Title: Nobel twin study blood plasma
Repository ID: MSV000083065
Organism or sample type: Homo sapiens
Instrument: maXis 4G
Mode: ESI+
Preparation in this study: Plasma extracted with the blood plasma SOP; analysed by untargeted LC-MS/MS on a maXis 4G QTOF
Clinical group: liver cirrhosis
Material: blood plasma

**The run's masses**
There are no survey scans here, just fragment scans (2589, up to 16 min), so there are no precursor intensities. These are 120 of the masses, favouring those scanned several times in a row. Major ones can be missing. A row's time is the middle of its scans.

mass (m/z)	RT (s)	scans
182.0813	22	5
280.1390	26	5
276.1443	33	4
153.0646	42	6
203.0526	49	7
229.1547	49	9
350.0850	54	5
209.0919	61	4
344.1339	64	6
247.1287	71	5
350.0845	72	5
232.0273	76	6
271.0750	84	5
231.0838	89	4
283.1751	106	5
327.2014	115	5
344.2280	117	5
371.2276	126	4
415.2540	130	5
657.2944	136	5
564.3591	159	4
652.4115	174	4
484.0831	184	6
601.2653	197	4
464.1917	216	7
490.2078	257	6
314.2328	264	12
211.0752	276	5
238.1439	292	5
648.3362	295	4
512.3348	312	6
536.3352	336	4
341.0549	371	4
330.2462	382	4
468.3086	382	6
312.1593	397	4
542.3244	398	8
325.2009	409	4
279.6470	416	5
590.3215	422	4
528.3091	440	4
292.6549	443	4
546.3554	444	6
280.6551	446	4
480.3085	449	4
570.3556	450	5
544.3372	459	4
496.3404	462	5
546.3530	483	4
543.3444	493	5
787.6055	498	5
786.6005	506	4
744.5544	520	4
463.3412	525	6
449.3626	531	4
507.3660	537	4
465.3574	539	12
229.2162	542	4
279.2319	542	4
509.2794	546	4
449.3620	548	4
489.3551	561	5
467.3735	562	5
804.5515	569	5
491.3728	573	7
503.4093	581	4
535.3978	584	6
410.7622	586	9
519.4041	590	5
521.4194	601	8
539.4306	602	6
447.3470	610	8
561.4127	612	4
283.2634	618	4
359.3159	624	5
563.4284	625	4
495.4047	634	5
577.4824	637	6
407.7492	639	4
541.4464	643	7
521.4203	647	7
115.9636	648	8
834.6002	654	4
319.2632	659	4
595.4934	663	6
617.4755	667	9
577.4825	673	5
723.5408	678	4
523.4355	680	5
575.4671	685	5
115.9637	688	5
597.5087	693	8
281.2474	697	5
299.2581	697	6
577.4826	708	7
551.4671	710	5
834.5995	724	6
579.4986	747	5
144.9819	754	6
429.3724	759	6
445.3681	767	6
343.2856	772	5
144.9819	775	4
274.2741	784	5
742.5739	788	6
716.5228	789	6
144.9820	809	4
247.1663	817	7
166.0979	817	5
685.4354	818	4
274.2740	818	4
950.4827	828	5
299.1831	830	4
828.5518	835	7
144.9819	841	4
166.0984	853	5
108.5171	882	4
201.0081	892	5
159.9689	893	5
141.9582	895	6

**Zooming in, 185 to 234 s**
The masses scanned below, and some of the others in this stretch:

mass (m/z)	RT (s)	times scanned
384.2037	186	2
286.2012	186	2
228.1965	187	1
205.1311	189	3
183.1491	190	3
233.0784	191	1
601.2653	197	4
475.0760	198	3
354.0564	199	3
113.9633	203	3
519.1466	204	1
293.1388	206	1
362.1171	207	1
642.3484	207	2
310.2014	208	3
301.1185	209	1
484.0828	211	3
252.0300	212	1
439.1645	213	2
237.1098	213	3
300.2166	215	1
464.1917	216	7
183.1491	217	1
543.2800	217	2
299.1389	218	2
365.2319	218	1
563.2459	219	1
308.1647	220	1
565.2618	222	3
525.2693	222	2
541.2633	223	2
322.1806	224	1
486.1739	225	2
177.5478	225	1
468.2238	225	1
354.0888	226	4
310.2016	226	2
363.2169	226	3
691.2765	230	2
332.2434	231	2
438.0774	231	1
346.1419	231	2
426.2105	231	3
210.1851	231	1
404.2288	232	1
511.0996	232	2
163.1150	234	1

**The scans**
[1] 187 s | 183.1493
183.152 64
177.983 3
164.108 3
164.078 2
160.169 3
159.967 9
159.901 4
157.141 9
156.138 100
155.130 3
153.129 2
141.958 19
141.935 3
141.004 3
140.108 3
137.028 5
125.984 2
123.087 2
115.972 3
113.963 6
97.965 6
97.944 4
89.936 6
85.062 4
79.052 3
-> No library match. No formula scored well. Neutral losses: HCN to 156.138. Fragments with one fitting formula: 156.138 C9H18NO+.

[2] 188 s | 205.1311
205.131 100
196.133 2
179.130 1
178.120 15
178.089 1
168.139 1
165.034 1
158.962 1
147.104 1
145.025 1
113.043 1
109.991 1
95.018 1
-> Composition C10H18N2NaO+; not identified further. This scan alone may not settle the call. (p = 0.91).
Peak formulas, by exact mass: 178.120 C9H17NNaO+ (loss of HCN); 205.131 C10H18N2NaO+ precursor

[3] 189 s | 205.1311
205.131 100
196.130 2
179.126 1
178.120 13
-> Composition C10H18N2NaO+; not identified further. (p = 0.94).
Peak formulas, by exact mass: 178.120 C9H17NNaO+ (loss of HCN); 205.131 C10H18N2NaO+ precursor

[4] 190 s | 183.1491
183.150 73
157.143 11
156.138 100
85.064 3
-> C10H19N2O+; most likely C10H18N2O as [M+H]+. No structure assigned. (p = 0.99).
Peak formulas, by exact mass: 156.138 C9H18NO+ (loss of HCN); 183.150 C10H19N2O+ precursor

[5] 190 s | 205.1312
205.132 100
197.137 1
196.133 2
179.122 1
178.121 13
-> Appears at about the same time as scan 4, and together they fit one molecule, C10H18N2O, as [M+H]+ there and [M+Na]+ here. So this ion is probably C10H18N2NaO+.

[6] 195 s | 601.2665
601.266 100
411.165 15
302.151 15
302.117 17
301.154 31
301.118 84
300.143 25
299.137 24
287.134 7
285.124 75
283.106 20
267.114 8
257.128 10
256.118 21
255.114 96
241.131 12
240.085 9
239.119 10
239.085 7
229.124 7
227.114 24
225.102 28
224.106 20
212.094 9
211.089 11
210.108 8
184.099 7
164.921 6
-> C33H37N4O7+; most likely C33H36N4O7 as [M+H]+. No structure assigned. (p = 0.93).
Peak formulas, by exact mass: 210.108 C6H16N3O5+; 224.106 C15H14NO+; 225.102 C14H13N2O+; 227.114 C9H15N4O3+; 239.085 C19H11+; 240.085 C11H14NO5+; 241.131 C12H19NO4+•; 257.128 C15H17N2O2+; 283.106 C16H15N2O3+; 285.124 C16H17N2O3+; 287.134 C11H19N4O5+; 300.143 C14H22NO6+; 301.118 C16H17N2O4+; 301.154 C17H21N2O3+; 302.117 C20H16NO2+; 411.165 C21H23N4O5+; 601.266 C33H37N4O7+ precursor

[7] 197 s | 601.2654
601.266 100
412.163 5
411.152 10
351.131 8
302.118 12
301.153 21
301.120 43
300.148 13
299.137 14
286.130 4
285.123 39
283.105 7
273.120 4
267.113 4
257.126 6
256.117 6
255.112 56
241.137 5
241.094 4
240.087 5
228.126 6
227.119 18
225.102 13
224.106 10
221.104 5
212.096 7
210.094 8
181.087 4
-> C33H37N4O7+; most likely C33H36N4O7 as [M+H]+. No structure assigned. (p = 0.94). Class: Tetrapyrroles and derivatives.
Peak formulas, by exact mass: 224.106 C15H14NO+; 225.102 C14H13N2O+; 228.126 C14H16N2O+•; 255.112 C15H15N2O2+; 257.126 C12H19NO5+•; 267.113 C16H15N2O2+; 283.105 C13H17NO6+•; 285.123 C16H17N2O3+; 299.137 C14H21NO6+•; 300.148 C20H18N3+; 301.120 C19H15N3O+•; 301.153 C17H21N2O3+; 351.131 C17H21NO7+•; 412.163 C25H22N3O3+; 601.266 C33H37N4O7+ precursor

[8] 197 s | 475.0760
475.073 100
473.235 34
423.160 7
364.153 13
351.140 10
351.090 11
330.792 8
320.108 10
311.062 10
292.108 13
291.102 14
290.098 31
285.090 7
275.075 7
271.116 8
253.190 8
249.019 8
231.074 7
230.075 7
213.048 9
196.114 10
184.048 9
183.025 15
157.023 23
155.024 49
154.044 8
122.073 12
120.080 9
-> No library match. No formula scored well. Fragments with one fitting formula: 120.080 C8H10N+. Commonly read as 120.080 (phenylalanine immonium), though other structures fit.

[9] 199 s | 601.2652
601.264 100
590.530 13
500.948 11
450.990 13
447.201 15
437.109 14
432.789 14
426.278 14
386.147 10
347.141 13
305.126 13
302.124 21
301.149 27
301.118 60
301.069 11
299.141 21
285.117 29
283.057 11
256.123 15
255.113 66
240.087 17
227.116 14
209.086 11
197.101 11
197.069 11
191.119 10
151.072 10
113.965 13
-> Best ion formula, uncertain: C33H37N4O7+. This scan alone may not settle the call. (p = 0.77).
Peak formulas, by exact mass: 197.101 C7H17O6+; 240.087 C11H14NO5+; 283.057 C14H9N3O4+•; 299.141 C20H17N3+•; 301.069 C16H13O6+; 301.118 C16H17N2O4+; 301.149 C12H21N4O5+; 305.126 C16H19NO5+•; 347.141 C24H17N3+•; 386.147 C20H22N2O6+•; 426.278 C30H36NO+; 437.109 C21H17N4O7+; 447.201 C25H27N4O4+; 601.264 C33H37N4O7+ precursor

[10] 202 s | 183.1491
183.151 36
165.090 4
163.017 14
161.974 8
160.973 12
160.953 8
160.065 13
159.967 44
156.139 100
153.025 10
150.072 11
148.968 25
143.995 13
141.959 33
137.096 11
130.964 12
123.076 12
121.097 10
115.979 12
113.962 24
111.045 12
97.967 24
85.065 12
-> Composition C10H19N2O+; not identified further. This scan alone may not settle the call. Some main peaks are unassigned, so the spectrum may be mixed.

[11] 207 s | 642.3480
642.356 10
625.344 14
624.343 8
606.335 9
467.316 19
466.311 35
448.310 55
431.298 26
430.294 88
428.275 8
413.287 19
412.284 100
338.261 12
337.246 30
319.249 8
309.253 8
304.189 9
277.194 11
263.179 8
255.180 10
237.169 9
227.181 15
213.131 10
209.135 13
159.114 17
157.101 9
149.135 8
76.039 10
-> C32H52NO12+; most likely C32H51NO12 as [M+H]+. No structure assigned. (p = 0.88). Class: Steroids and steroid derivatives.
Possible structures for C32H51NO12 [M+H]+ (probability): 0.38 CC(CCC(=O)NCC(=O)O)C1CCC2C3C(O)CC4CC(OC5OC(C(=O)O)C(O)C(O)C5O)CCC4(C)C3CC(O)C12C; 0.07 CC(CCC(=O)NCC(=O)O)C1CCC2C3CCC4CC(OC5OC(C(=O)O)C(O)C(O)C5O)CC(O)C4(C)C3CC(O)C12C; 0.55 not listed
Peak formulas, by exact mass: 76.039 C2H6NO2+; 157.101 C12H13+; 237.169 C11H25O5+; 263.179 C20H23+; 277.194 C21H25+; 412.284 C26H38NO3+; 430.294 C26H40NO4+; 467.316 C30H43O4+; 625.344 C32H51NO11+•

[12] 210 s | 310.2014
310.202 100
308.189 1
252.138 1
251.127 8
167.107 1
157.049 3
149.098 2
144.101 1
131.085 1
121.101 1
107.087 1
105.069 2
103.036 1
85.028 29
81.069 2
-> Level 3: CAR 10:3 | C17H27NO4 | [M+H]+.
Peak formulas, by exact mass: 81.069 C6H9+; 85.028 C4H5O2+; 105.069 C8H9+; 121.101 C9H13+; 144.101 C7H14NO2+; 157.049 C7H9O4+; 251.127 C14H19O4+ (loss of C3H9N); 310.202 C17H28NO4+ precursor

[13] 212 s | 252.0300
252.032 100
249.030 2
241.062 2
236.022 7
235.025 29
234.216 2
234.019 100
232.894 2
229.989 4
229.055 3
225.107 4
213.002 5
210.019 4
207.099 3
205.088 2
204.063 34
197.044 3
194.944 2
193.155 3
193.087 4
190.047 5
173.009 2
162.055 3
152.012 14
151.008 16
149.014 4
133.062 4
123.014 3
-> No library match. Candidate ion formulas, none certain: C9H11NNaO4S+ 0.18. Neutral losses: H2O to 234.019.

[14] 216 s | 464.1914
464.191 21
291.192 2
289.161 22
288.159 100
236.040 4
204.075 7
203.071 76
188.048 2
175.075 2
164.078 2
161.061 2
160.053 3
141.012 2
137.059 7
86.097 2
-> C23H30NO9+; most likely C23H29NO9 as [M+H]+. No structure assigned. (p = 0.95). Class: Organooxygen compounds.
Possible structures for C23H29NO9 [M+H]+ (probability): 0.21 COc1cc(C=CC=CC(=O)N2CCCCC2)ccc1OC1OC(C(=O)O)C(O)C(O)C1O (in silico); 0.03 COc1ccc(C=CC=CC(=O)N2CCCCC2)cc1OC1OC(C(=O)O)C(O)C(O)C1O (in silico); 0.76 not listed
Peak formulas, by exact mass: 137.059 C8H9O2+; 203.071 C12H11O3+; 236.040 C7H10NO8+; 288.159 C17H22NO3+; 464.191 C23H30NO9+ precursor

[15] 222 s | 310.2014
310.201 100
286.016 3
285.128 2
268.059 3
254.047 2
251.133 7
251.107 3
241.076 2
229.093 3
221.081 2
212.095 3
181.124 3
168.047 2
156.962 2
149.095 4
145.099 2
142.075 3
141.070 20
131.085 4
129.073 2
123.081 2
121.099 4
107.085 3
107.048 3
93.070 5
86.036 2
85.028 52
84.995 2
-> Composition C17H28NO4+; not identified further. (p = 0.97).
Peak formulas, by exact mass: 85.028 C4H5O2+; 93.070 C7H9+; 107.048 C7H7O+; 107.085 C8H11+; 123.081 C8H11O+; 131.085 C10H11+; 141.070 C11H9+; 149.095 C10H13O+; 310.201 C17H28NO4+ precursor

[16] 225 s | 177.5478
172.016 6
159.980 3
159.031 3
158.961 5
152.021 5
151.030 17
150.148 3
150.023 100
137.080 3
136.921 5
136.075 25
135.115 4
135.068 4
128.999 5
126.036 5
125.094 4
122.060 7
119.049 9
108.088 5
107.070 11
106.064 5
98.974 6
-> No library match. No formula scored well.

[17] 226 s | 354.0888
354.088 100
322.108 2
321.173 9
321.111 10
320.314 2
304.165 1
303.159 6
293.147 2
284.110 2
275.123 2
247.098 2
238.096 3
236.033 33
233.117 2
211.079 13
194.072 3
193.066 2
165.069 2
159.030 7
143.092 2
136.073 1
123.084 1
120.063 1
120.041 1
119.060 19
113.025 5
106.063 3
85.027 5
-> C16H15F3N3OS+; most likely C16H14F3N3OS as [M+H]+. No structure assigned. (p = 0.99). Class: Benzimidazoles.
Possible structures for C16H14F3N3OS [M+H]+ (probability): 0.47 Cc1c(OCC(F)(F)F)ccnc1CSc1nc2ccccc2[nH]1; 0.53 not listed
Peak formulas, by exact mass: 165.069 C13H9+; 194.072 C9H9FN3O+; 211.079 C14H10FN+•; 236.033 C12H8F2NS+; 238.096 C14H12N3O+; 354.088 C16H15F3N3OS+ precursor

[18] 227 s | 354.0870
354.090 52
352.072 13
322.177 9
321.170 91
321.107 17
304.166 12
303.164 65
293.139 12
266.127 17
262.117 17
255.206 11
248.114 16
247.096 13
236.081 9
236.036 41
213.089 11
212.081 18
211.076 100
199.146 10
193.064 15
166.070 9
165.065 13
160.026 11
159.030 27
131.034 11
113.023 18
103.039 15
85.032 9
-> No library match. No formula scored well. Fragments with one fitting formula: 165.065 C8H9N2O2+, 131.034 C5H7O4+, 113.023 C5H5O3+, 103.039 C4H7O3+.

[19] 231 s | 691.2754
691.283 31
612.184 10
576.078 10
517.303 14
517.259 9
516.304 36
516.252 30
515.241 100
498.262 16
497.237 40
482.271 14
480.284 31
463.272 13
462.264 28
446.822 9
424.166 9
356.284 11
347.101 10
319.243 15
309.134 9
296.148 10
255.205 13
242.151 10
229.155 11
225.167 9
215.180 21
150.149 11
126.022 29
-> Composition C39H39N4O8+; not identified further. This scan alone may not settle the call.

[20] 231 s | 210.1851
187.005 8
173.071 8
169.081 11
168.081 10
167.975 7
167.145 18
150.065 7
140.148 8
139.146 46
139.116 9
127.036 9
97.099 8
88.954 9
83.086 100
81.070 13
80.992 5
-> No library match. No formula scored well. Fragments with one fitting formula: 83.086 C6H11+, 81.070 C6H9+.

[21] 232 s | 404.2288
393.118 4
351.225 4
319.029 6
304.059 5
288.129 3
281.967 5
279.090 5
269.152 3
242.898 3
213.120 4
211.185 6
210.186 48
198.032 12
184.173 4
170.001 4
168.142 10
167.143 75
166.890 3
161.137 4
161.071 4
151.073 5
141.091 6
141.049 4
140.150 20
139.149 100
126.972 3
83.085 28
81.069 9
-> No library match. No formula scored well. Fragments with one fitting formula: 167.143 C11H19O+, 141.091 C8H13O2+, 83.085 C6H11+.

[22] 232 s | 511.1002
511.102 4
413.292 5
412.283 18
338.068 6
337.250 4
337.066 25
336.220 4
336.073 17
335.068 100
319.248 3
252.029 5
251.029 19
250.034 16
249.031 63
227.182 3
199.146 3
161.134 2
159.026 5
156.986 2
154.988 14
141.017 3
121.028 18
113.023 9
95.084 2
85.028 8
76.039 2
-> C23H24ClO11+; most likely C23H23ClO11 as [M+H]+. No structure assigned. (p = 0.98).
Peak formulas, by exact mass: 85.028 C4H5O2+; 113.023 C5H5O3+; 121.028 C7H5O2+; 154.988 C7H4ClO2+; 249.031 C13H10ClO3+; 335.068 C17H16ClO5+; 511.102 C23H24ClO11+ precursor

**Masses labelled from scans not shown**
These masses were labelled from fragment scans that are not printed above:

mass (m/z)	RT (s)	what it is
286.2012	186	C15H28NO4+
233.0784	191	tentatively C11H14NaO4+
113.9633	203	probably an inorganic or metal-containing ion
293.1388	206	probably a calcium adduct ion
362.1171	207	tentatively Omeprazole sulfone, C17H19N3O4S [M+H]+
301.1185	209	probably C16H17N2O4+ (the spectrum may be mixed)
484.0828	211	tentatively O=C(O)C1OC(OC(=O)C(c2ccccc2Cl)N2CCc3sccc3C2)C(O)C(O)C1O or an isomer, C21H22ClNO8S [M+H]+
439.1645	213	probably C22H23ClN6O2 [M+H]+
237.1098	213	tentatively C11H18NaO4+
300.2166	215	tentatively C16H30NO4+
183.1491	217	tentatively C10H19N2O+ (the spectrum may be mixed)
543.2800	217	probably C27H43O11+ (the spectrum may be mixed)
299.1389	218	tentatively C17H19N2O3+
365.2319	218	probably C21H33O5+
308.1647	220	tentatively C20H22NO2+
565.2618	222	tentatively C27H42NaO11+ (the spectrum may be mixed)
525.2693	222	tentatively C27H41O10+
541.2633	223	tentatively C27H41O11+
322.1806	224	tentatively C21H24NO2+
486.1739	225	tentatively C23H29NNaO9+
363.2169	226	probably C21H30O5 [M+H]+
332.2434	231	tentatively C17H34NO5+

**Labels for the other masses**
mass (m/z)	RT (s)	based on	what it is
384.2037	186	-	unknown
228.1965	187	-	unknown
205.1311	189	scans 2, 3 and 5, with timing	probably [M+Na]+ of the molecule that gives 183.1491 (C10H18N2O)
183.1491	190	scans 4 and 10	probably C10H18N2O [M+H]+
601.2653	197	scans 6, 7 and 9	probably C33H36N4O7 [M+H]+
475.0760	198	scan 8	unknown
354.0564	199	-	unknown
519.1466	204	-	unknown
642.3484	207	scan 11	probably C32H51NO12 [M+H]+
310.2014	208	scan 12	CAR 10:3, C17H27NO4 [M+H]+
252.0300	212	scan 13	unknown
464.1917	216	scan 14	probably C23H29NO9 [M+H]+
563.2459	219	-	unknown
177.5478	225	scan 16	unknown
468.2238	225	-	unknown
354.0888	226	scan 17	probably C16H14F3N3OS [M+H]+
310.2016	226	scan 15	C17H28NO4+
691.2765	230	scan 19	probably C39H39N4O8+
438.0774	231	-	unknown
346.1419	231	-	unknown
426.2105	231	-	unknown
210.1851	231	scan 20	unknown
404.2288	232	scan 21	unknown
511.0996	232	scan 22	probably C23H23ClO11 [M+H]+
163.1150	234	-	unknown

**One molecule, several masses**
- At 190 s, 2 masses probably come from one molecule, C10H18N2O: 183.1491 [M+H]+ and 205.1311 [M+Na]+.